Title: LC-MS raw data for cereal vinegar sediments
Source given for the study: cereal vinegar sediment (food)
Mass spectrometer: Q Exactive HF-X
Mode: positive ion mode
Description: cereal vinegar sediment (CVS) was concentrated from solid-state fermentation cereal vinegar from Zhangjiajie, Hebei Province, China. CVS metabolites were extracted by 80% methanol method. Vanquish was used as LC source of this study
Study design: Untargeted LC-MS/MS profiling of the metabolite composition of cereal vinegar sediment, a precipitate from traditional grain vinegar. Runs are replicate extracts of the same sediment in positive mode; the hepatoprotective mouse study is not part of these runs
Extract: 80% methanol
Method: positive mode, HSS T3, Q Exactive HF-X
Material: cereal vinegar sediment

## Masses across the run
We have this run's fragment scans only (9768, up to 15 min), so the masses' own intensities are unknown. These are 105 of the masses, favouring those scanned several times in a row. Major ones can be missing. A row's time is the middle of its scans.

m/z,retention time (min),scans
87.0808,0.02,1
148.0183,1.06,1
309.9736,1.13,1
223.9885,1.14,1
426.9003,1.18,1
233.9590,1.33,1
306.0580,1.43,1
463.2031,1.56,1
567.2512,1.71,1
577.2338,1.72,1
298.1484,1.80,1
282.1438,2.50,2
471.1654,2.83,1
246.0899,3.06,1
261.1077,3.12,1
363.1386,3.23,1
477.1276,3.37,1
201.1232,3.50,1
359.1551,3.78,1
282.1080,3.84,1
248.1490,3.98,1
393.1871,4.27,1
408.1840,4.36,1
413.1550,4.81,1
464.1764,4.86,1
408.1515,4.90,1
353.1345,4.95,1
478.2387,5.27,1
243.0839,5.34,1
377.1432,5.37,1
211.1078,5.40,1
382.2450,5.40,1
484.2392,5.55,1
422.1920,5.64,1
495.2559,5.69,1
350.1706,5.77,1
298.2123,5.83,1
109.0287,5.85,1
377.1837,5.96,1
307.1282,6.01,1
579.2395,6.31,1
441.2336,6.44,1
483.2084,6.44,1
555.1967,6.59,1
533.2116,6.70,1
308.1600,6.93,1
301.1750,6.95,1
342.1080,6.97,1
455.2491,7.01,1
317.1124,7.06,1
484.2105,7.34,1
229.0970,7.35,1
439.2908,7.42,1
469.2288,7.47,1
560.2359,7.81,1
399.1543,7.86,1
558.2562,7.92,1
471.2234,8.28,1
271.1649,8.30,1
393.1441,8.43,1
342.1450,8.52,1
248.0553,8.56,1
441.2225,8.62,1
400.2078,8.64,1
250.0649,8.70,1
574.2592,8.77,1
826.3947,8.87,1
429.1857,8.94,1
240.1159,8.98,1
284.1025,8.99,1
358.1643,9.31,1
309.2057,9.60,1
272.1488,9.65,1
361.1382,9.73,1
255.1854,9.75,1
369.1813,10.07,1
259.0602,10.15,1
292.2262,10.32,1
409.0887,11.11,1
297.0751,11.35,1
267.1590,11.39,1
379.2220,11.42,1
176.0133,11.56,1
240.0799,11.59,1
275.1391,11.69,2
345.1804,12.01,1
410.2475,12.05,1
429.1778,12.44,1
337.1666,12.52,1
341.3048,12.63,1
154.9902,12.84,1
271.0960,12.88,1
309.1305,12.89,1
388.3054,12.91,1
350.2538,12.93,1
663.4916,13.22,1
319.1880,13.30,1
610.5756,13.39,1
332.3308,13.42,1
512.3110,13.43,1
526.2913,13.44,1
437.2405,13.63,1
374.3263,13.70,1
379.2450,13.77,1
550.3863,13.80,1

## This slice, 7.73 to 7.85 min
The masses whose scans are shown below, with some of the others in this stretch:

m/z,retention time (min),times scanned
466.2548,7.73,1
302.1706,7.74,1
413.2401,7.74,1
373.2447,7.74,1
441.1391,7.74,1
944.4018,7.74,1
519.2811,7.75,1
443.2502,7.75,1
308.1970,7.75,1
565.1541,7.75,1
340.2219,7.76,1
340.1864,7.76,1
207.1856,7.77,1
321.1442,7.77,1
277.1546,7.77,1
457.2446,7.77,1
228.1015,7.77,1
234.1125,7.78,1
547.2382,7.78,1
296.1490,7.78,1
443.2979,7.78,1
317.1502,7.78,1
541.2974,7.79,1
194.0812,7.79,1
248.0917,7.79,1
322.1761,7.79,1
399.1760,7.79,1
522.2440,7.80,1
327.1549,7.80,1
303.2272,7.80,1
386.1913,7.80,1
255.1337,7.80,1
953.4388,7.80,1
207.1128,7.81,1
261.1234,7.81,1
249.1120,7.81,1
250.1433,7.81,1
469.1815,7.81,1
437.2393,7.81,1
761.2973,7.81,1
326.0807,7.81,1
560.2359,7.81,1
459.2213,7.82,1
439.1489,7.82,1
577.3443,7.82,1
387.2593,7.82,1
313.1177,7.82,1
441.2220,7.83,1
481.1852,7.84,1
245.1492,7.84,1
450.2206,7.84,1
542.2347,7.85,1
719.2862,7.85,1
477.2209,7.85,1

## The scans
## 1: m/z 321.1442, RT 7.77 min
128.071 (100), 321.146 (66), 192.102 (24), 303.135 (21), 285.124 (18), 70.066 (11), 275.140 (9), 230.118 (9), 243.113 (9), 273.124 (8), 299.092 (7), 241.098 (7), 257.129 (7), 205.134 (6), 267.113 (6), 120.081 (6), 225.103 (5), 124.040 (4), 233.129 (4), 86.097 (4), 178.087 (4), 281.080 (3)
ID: The ion is C16H21N2O5+.
Peak formulas, by exact mass: 321.146: C16H21N2O5+ (precursor); 303.135: C16H19N2O4+; 285.124: C16H17N2O3+; 275.140: C15H19N2O3+; 273.124: C15H17N2O3+; 267.113: C16H15N2O2+; 257.129: C15H17N2O2+; 243.113: C14H15N2O2+; 241.098: C14H13N2O2+; 230.118: C14H16NO2+; 225.103: C14H13N2O+; 205.134: C12H17N2O+; 192.102: C11H14NO2+; 128.071: C6H10NO2+; 124.040: C6H6NO2+; 120.081: C8H10N+; 70.066: C4H8N+

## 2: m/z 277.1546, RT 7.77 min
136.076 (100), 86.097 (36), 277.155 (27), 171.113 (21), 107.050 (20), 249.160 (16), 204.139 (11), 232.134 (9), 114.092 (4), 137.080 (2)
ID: [M+H]+ of Cyclo(Tyr-Leu) (C15H20N2O3); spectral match. Oc1ccc(CC2NC(=O)C(CC(C)C)NC2=O)cc1 Isomers are not excluded.
Peak formulas, by exact mass: 277.155: C15H21N2O3+ (precursor); 249.160: C14H21N2O2+; 232.134: C14H18NO2+; 171.113: C8H15N2O2+; 136.076: C8H10NO+; 107.050: C7H7O+; 86.097: C5H12N+

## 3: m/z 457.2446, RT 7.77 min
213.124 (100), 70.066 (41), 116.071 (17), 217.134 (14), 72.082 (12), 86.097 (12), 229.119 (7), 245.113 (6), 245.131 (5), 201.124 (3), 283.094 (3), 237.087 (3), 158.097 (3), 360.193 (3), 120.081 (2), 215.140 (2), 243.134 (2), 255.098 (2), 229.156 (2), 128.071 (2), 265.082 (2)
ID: C24H33N4O5+; most likely C24H32N4O5 as [M+H]+. No structure assigned. Class: Polypeptides.
Chance of each structure for C24H32N4O5 [M+H]+: O=C(NC(Cc1ccccc1)C(=O)N1CCCC1C(=O)N1CCCC1C(=O)O)C1CCCN1 (in silico) (0.11); NC(Cc1ccccc1)C(=O)N1CCCC1C(=O)N1CCCC1C(=O)N1CCCC1C(=O)O (in silico) (0.06); something else (0.83)
Peak formulas, by exact mass: 229.119: C10H17N2O4+; 217.134: C13H17N2O+; 213.124: C10H17N2O3+; 116.071: C5H10NO2+; 86.097: C5H12N+; 72.082: C4H10N+; 70.066: C4H8N+

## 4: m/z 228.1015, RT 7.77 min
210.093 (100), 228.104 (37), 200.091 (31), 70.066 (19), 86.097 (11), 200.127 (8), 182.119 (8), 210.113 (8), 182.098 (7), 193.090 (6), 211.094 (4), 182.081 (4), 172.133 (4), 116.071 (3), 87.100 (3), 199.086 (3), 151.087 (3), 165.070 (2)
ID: C14H14NO2+; most likely C14H13NO2 as [M+H]+. No structure assigned.
Peak formulas, by exact mass: 228.104: C14H14NO2+ (precursor); 210.093: C14H12NO+; 182.098: C13H12N+; 70.066: C4H8N+

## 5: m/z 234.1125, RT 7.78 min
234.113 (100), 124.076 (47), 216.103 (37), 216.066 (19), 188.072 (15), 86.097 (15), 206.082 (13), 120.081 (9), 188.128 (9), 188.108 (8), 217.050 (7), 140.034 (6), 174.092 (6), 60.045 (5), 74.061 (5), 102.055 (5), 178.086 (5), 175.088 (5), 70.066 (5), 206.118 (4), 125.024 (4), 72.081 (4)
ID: The ion is C13H16NO3+.
Peak formulas, by exact mass: 234.113: C13H16NO3+ (precursor); 216.103: C13H14NO2+; 206.118: C12H16NO2+; 206.082: C11H12NO3+; 188.108: C12H14NO+; 188.072: C11H10NO2+; 178.086: C10H12NO2+; 174.092: C11H12NO+; 140.034: C6H6NO3+; 125.024: C6H5O3+; 124.076: C7H10NO+; 120.081: C8H10N+; 102.055: C4H8NO2+; 86.097: C5H12N+; 74.061: C3H8NO+; 72.081: C4H10N+; 70.066: C4H8N+; 60.045: C2H6NO+

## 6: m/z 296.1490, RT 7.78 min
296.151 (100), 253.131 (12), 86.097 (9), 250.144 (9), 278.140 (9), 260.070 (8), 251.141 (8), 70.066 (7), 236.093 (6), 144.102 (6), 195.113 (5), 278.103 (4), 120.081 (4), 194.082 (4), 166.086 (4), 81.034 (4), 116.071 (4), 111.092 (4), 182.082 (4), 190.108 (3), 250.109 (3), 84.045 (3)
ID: C15H22NO5+; most likely C15H21NO5 as [M+H]+. No structure assigned.
Chance of each structure for C15H21NO5 [M+H]+: CCC(C)C(NC(Cc1ccc(O)cc1)C(=O)O)C(=O)O (0.07); O=C(CCCCCO)NC(Cc1ccc(O)cc1)C(=O)O (in silico) (0.03); something else (0.90)
Peak formulas, by exact mass: 296.151: C15H22NO5+ (precursor); 278.140: C15H20NO4+; 253.131: C13H19NO4+•; 250.144: C14H20NO3+; 250.109: C13H16NO4+; 236.093: C12H14NO4+; 194.082: C10H12NO3+; 190.108: C8H16NO4+; 182.082: C9H12NO3+; 166.086: C9H12NO2+; 144.102: C7H14NO2+; 120.081: C8H10N+; 116.071: C5H10NO2+; 86.097: C5H12N+; 84.045: C4H6NO+; 81.034: C5H5O+; 70.066: C4H8N+

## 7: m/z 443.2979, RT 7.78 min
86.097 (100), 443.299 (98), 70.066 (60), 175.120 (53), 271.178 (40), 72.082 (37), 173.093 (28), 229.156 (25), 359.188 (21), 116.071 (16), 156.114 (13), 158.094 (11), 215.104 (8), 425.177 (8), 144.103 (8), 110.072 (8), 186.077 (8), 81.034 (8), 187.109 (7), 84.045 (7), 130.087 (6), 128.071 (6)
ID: C20H39N6O5+; most likely C20H38N6O5 as [M+H]+. No structure assigned.
Peak formulas, by exact mass: 443.299: C20H39N6O5+ (precursor); 271.178: C12H23N4O3+; 229.156: C11H21N2O3+; 215.104: C9H15N2O4+; 187.109: C8H15N2O3+; 186.077: C8H12NO4+; 175.120: C6H15N4O2+; 173.093: C7H13N2O3+; 156.114: C7H14N3O+; 144.103: C7H14NO2+; 130.087: C6H12NO2+; 128.071: C6H10NO2+; 116.071: C5H10NO2+; 110.072: C5H8N3+; 86.097: C5H12N+; 84.045: C4H6NO+; 81.034: C5H5O+; 72.082: C4H10N+; 70.066: C4H8N+

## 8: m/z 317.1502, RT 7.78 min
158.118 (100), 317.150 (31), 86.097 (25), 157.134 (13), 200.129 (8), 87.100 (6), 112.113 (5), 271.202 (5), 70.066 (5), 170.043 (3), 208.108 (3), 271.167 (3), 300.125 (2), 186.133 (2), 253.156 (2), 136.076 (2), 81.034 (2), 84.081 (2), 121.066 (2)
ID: Tentative composition C17H21N2O4+. A better scan would help confirm this.
Peak formulas, by exact mass: 317.150: C17H21N2O4+ (precursor); 158.118: C8H16NO2+; 112.113: C7H14N+; 86.097: C5H12N+; 70.066: C4H8N+

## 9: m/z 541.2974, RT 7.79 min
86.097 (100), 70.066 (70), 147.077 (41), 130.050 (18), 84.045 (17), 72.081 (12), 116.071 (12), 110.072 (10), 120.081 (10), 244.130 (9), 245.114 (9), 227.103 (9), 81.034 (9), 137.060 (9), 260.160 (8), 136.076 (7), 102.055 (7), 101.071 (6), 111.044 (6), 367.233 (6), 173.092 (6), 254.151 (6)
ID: Tentative composition C24H41N6O8+.
Peak formulas, by exact mass: 367.233: C17H35O8+; 254.151: C12H20N3O3+; 245.114: C10H17N2O5+; 244.130: C10H18N3O4+; 227.103: C10H15N2O4+; 173.092: C7H13N2O3+; 147.077: C5H11N2O3+; 137.060: C8H9O2+; 136.076: C8H10NO+; 130.050: C5H8NO3+; 120.081: C8H10N+; 116.071: C5H10NO2+; 111.044: C6H7O2+; 110.072: C5H8N3+; 102.055: C4H8NO2+; 101.071: C4H9N2O+; 86.097: C5H12N+; 84.045: C4H6NO+; 81.034: C5H5O+; 72.081: C4H10N+; 70.066: C4H8N+

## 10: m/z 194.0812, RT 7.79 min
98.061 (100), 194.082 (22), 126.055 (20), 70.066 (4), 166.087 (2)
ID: Tentative composition C10H12NO3+.
Peak formulas, by exact mass: 194.082: C10H12NO3+ (precursor); 126.055: C6H8NO2+; 98.061: C5H8NO+

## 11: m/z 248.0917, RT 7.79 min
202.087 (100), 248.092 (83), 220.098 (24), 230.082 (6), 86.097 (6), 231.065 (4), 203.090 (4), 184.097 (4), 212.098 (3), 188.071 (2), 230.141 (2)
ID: The ion is C13H14NO4+.
Peak formulas, by exact mass: 248.092: C13H14NO4+ (precursor); 230.082: C13H12NO3+; 220.098: C12H14NO3+; 202.087: C12H12NO2+

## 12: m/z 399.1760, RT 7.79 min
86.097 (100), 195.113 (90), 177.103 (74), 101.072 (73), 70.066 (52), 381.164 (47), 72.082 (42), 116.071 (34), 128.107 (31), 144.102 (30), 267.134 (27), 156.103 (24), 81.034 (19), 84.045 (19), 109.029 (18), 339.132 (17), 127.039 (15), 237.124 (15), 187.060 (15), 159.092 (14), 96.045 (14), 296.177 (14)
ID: C18H27N2O8+ fits the precursor's mass; [M+H]+ of C18H26N2O8. Structure not assigned.
Peak formulas, by exact mass: 339.132: C16H21NO7+•; 267.134: C13H19N2O4+; 237.124: C12H17N2O3+; 195.113: C10H15N2O2+; 187.060: C8H11O5+; 177.103: C10H13N2O+; 159.092: C10H11N2+; 156.103: C8H14NO2+; 144.102: C7H14NO2+; 128.107: C7H14NO+; 127.039: C6H7O3+; 116.071: C5H10NO2+; 109.029: C6H5O2+; 101.072: C4H9N2O+; 96.045: C5H6NO+; 86.097: C5H12N+; 84.045: C4H6NO+; 81.034: C5H5O+; 72.082: C4H10N+; 70.066: C4H8N+

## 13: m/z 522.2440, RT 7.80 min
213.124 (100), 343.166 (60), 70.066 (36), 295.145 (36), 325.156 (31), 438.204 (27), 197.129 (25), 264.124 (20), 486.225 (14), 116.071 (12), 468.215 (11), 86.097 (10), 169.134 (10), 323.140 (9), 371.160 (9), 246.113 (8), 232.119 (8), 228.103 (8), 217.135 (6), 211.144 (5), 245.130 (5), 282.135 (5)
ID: C25H36N3O9+; most likely C25H35N3O9 as [M+H]+. No structure assigned.
Chance of each structure for C25H35N3O9 [M+H]+: O=C(CNC(Cc1ccccc1)C(=O)N1CCCC1C(=O)N1CCCC1C(=O)O)C(O)C(O)C(O)CO (in silico) (0.16); something else (0.84)
Peak formulas, by exact mass: 486.225: C25H32N3O7+; 468.215: C25H30N3O6+; 438.204: C24H28N3O5+; 343.166: C19H23N2O4+; 325.156: C19H21N2O3+; 295.145: C18H19N2O2+; 282.135: C14H20NO5+; 264.124: C14H18NO4+; 246.113: C14H16NO3+; 245.130: C14H17N2O2+; 232.119: C10H18NO5+; 228.103: C14H14NO2+; 217.135: C13H17N2O+; 213.124: C10H17N2O3+; 211.144: C11H19N2O2+; 197.129: C10H17N2O2+; 169.134: C9H17N2O+; 116.071: C5H10NO2+; 86.097: C5H12N+; 70.066: C4H8N+

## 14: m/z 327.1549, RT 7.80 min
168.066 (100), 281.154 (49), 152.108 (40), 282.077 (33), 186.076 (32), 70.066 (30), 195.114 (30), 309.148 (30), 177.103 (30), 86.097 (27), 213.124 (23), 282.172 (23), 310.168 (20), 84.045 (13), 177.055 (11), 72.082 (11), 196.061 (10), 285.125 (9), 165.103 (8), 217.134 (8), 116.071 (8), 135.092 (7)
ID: The ion is C15H23N2O6+.
Peak formulas, by exact mass: 217.134: C13H17N2O+; 213.124: C10H17N2O3+; 196.061: C9H10NO4+; 195.114: C10H15N2O2+; 186.076: C8H12NO4+; 177.103: C10H13N2O+; 177.055: C10H9O3+; 168.066: C8H10NO3+; 165.103: C9H13N2O+; 152.108: C9H14NO+; 135.092: C8H11N2+; 116.071: C5H10NO2+; 86.097: C5H12N+; 84.045: C4H6NO+; 72.082: C4H10N+; 70.066: C4H8N+

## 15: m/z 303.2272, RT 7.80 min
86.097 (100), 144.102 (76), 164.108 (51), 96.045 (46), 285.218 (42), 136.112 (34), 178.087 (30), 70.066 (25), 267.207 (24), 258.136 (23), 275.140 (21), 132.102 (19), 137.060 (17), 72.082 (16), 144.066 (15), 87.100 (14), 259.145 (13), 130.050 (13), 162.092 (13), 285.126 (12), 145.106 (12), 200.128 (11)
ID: Tentative composition C15H31N2O4+.
Peak formulas, by exact mass: 285.218: C15H29N2O3+; 267.207: C15H27N2O2+; 200.128: C10H18NO3+; 164.108: C10H14NO+; 162.092: C10H12NO+; 144.102: C7H14NO2+; 144.066: C6H10NO3+; 137.060: C8H9O2+; 136.112: C9H14N+; 132.102: C6H14NO2+; 130.050: C5H8NO3+; 96.045: C5H6NO+; 86.097: C5H12N+; 72.082: C4H10N+; 70.066: C4H8N+

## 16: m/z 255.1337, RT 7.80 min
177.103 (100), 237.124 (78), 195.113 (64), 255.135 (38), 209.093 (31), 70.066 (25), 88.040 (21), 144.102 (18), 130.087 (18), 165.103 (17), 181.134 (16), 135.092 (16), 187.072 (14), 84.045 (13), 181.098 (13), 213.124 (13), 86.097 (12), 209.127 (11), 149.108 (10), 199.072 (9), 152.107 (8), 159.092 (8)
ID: The ion is C12H19N2O4+.
Peak formulas, by exact mass: 255.135: C12H19N2O4+ (precursor); 237.124: C12H17N2O3+; 213.124: C10H17N2O3+; 209.093: C10H13N2O3+; 199.072: C8H11N2O4+; 195.113: C10H15N2O2+; 187.072: C7H11N2O4+; 181.134: C10H17N2O+; 181.098: C9H13N2O2+; 177.103: C10H13N2O+; 165.103: C9H13N2O+; 159.092: C10H11N2+; 152.107: C9H14NO+; 149.108: C9H13N2+; 144.102: C7H14NO2+; 135.092: C8H11N2+; 130.087: C6H12NO2+; 88.040: C3H6NO2+; 86.097: C5H12N+; 84.045: C4H6NO+; 70.066: C4H8N+

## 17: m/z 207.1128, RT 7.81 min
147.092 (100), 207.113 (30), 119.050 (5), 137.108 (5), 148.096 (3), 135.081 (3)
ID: The ion is C11H15N2O2+.
Peak formulas, by exact mass: 207.113: C11H15N2O2+ (precursor); 147.092: C9H11N2+; 137.108: C8H13N2+; 119.050: C8H7O+

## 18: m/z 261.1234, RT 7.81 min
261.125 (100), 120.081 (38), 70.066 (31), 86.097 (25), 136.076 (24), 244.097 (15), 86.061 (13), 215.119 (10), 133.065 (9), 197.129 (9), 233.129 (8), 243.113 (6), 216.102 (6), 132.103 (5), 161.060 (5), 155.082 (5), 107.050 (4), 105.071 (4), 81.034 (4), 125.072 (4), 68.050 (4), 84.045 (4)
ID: The ion is C14H17N2O3+. Possibly formed in the source.
Peak formulas, by exact mass: 261.125: C14H17N2O3+ (precursor); 244.097: C14H14NO3+; 233.129: C13H17N2O2+; 215.119: C13H15N2O+; 161.060: C10H9O2+; 155.082: C7H11N2O2+; 136.076: C8H10NO+; 133.065: C9H9O+; 125.072: C6H9N2O+; 120.081: C8H10N+; 107.050: C7H7O+; 105.071: C8H9+; 86.097: C5H12N+; 86.061: C4H8NO+; 84.045: C4H6NO+; 81.034: C5H5O+; 70.066: C4H8N+; 68.050: C4H6N+

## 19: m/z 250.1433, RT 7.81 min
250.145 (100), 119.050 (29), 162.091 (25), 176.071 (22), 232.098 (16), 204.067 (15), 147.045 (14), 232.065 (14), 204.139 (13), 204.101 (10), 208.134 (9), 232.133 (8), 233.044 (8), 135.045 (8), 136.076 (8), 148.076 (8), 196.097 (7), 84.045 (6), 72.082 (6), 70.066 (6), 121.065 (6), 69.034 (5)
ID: The ion is C14H20NO3+.
Peak formulas, by exact mass: 250.145: C14H20NO3+ (precursor); 208.134: C12H18NO2+; 204.139: C13H18NO+; 196.097: C10H14NO3+; 176.071: C10H10NO2+; 162.091: C10H12NO+; 148.076: C9H10NO+; 147.045: C9H7O2+; 136.076: C8H10NO+; 135.045: C8H7O2+; 121.065: C8H9O+; 119.050: C8H7O+; 84.045: C4H6NO+; 72.082: C4H10N+; 70.066: C4H8N+; 69.034: C4H5O+

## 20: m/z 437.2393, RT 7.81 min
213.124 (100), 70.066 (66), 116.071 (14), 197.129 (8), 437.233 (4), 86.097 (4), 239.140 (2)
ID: C21H33N4O6+; most likely C21H32N4O6 as [M+H]+. No structure assigned.
Chance of each structure for C21H32N4O6 [M+H]+: CCC(C)C(NC(=O)C1CCC(=O)N1)C(=O)N1CCCC1C(=O)N1CCCC1C(=O)O (in silico) (0.07); CC(C)CC(NC(=O)C1CCC(=O)N1)C(=O)N1CCCC1C(=O)N1CCCC1C(=O)O (in silico) (0.04); something else (0.89)
Peak formulas, by exact mass: 213.124: C10H17N2O3+; 197.129: C10H17N2O2+; 116.071: C5H10NO2+; 70.066: C4H8N+

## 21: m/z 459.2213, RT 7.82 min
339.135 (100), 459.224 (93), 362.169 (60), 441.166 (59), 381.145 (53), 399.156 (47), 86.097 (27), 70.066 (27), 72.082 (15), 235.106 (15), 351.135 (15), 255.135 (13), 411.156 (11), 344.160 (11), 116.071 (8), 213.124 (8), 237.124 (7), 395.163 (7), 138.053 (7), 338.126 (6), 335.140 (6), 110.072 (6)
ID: Appears at about the same time as scan 20, and together they fit one molecule, C21H32N4O6, as [M+H]+ there and [M+Na]+ here. That would make the ion C21H32N4NaO6+.
Peak formulas, by exact mass: 459.224: C21H32N4NaO6+ (precursor); 362.169: C16H25N3NaO5+; 344.160: C16H23N3NaO4+; 339.135: C19H19N2O4+; 335.140: C20H19N2O3+; 255.135: C12H19N2O4+; 237.124: C12H17N2O3+; 235.106: C10H16N2NaO3+; 213.124: C10H17N2O3+; 138.053: C5H9NNaO2+; 116.071: C5H10NO2+; 110.072: C5H8N3+; 86.097: C5H12N+; 72.082: C4H10N+; 70.066: C4H8N+

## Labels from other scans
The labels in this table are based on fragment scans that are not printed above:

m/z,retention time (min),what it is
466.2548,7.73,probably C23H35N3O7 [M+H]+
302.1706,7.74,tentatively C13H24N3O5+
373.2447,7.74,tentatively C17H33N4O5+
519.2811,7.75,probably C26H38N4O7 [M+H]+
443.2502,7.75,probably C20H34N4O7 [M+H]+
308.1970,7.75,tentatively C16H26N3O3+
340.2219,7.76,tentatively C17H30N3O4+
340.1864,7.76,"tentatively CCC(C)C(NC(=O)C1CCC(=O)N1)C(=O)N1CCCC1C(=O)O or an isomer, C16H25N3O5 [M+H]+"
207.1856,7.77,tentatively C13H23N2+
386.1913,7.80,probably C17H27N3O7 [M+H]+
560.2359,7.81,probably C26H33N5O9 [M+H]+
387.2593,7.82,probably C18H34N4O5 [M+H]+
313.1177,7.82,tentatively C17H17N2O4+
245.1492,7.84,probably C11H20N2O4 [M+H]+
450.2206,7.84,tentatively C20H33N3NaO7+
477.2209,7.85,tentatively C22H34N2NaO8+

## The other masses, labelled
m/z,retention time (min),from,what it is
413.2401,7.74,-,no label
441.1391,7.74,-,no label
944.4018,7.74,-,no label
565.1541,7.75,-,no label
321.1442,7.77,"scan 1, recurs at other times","C16H21N2O5+ (perhaps background, or a peak's tail)"
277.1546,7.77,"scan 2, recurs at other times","putatively Cyclo(Tyr-Leu) or an isomer, C15H20N2O3 [M+H]+ (perhaps background, or a peak's tail)"
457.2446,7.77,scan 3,probably C24H32N4O5 [M+H]+
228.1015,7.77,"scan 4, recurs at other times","probably C14H13NO2 [M+H]+ (perhaps background, or a peak's tail)"
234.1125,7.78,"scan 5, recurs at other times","C13H16NO3+ (perhaps background, or a peak's tail)"
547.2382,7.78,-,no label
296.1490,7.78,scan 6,probably C15H21NO5 [M+H]+
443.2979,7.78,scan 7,probably C20H38N6O5 [M+H]+
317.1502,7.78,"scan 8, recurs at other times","tentatively C17H21N2O4+ (perhaps background, or a peak's tail)"
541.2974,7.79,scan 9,tentatively C24H41N6O8+
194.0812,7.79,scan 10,tentatively C10H12NO3+
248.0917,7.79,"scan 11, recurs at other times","C13H14NO4+ (perhaps background, or a peak's tail)"
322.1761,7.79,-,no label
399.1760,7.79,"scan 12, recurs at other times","probably C18H26N2O8 [M+H]+ (perhaps background, or a peak's tail)"
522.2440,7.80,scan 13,probably C25H35N3O9 [M+H]+
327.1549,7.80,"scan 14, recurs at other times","C15H23N2O6+ (perhaps background, or a peak's tail)"
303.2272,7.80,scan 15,tentatively C15H31N2O4+
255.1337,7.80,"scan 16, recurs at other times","C12H19N2O4+ (perhaps background, or a peak's tail)"
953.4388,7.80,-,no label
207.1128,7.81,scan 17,C11H15N2O2+
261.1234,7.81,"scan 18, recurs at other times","C14H17N2O3+ (perhaps background, or a peak's tail)"
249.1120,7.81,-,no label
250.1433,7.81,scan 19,C14H20NO3+
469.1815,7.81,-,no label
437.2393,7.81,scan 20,probably C21H32N4O6 [M+H]+
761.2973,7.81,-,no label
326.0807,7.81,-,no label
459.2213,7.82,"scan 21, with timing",probably [M+Na]+ of the molecule that gives 437.2393 (C21H32N4O6)
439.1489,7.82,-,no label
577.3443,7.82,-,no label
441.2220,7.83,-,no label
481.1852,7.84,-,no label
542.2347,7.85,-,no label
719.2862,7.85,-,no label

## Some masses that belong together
- At 7.81 min, 2 masses probably come from one molecule, C21H32N4O6: 437.2393 [M+H]+ and 459.2213 [M+Na]+.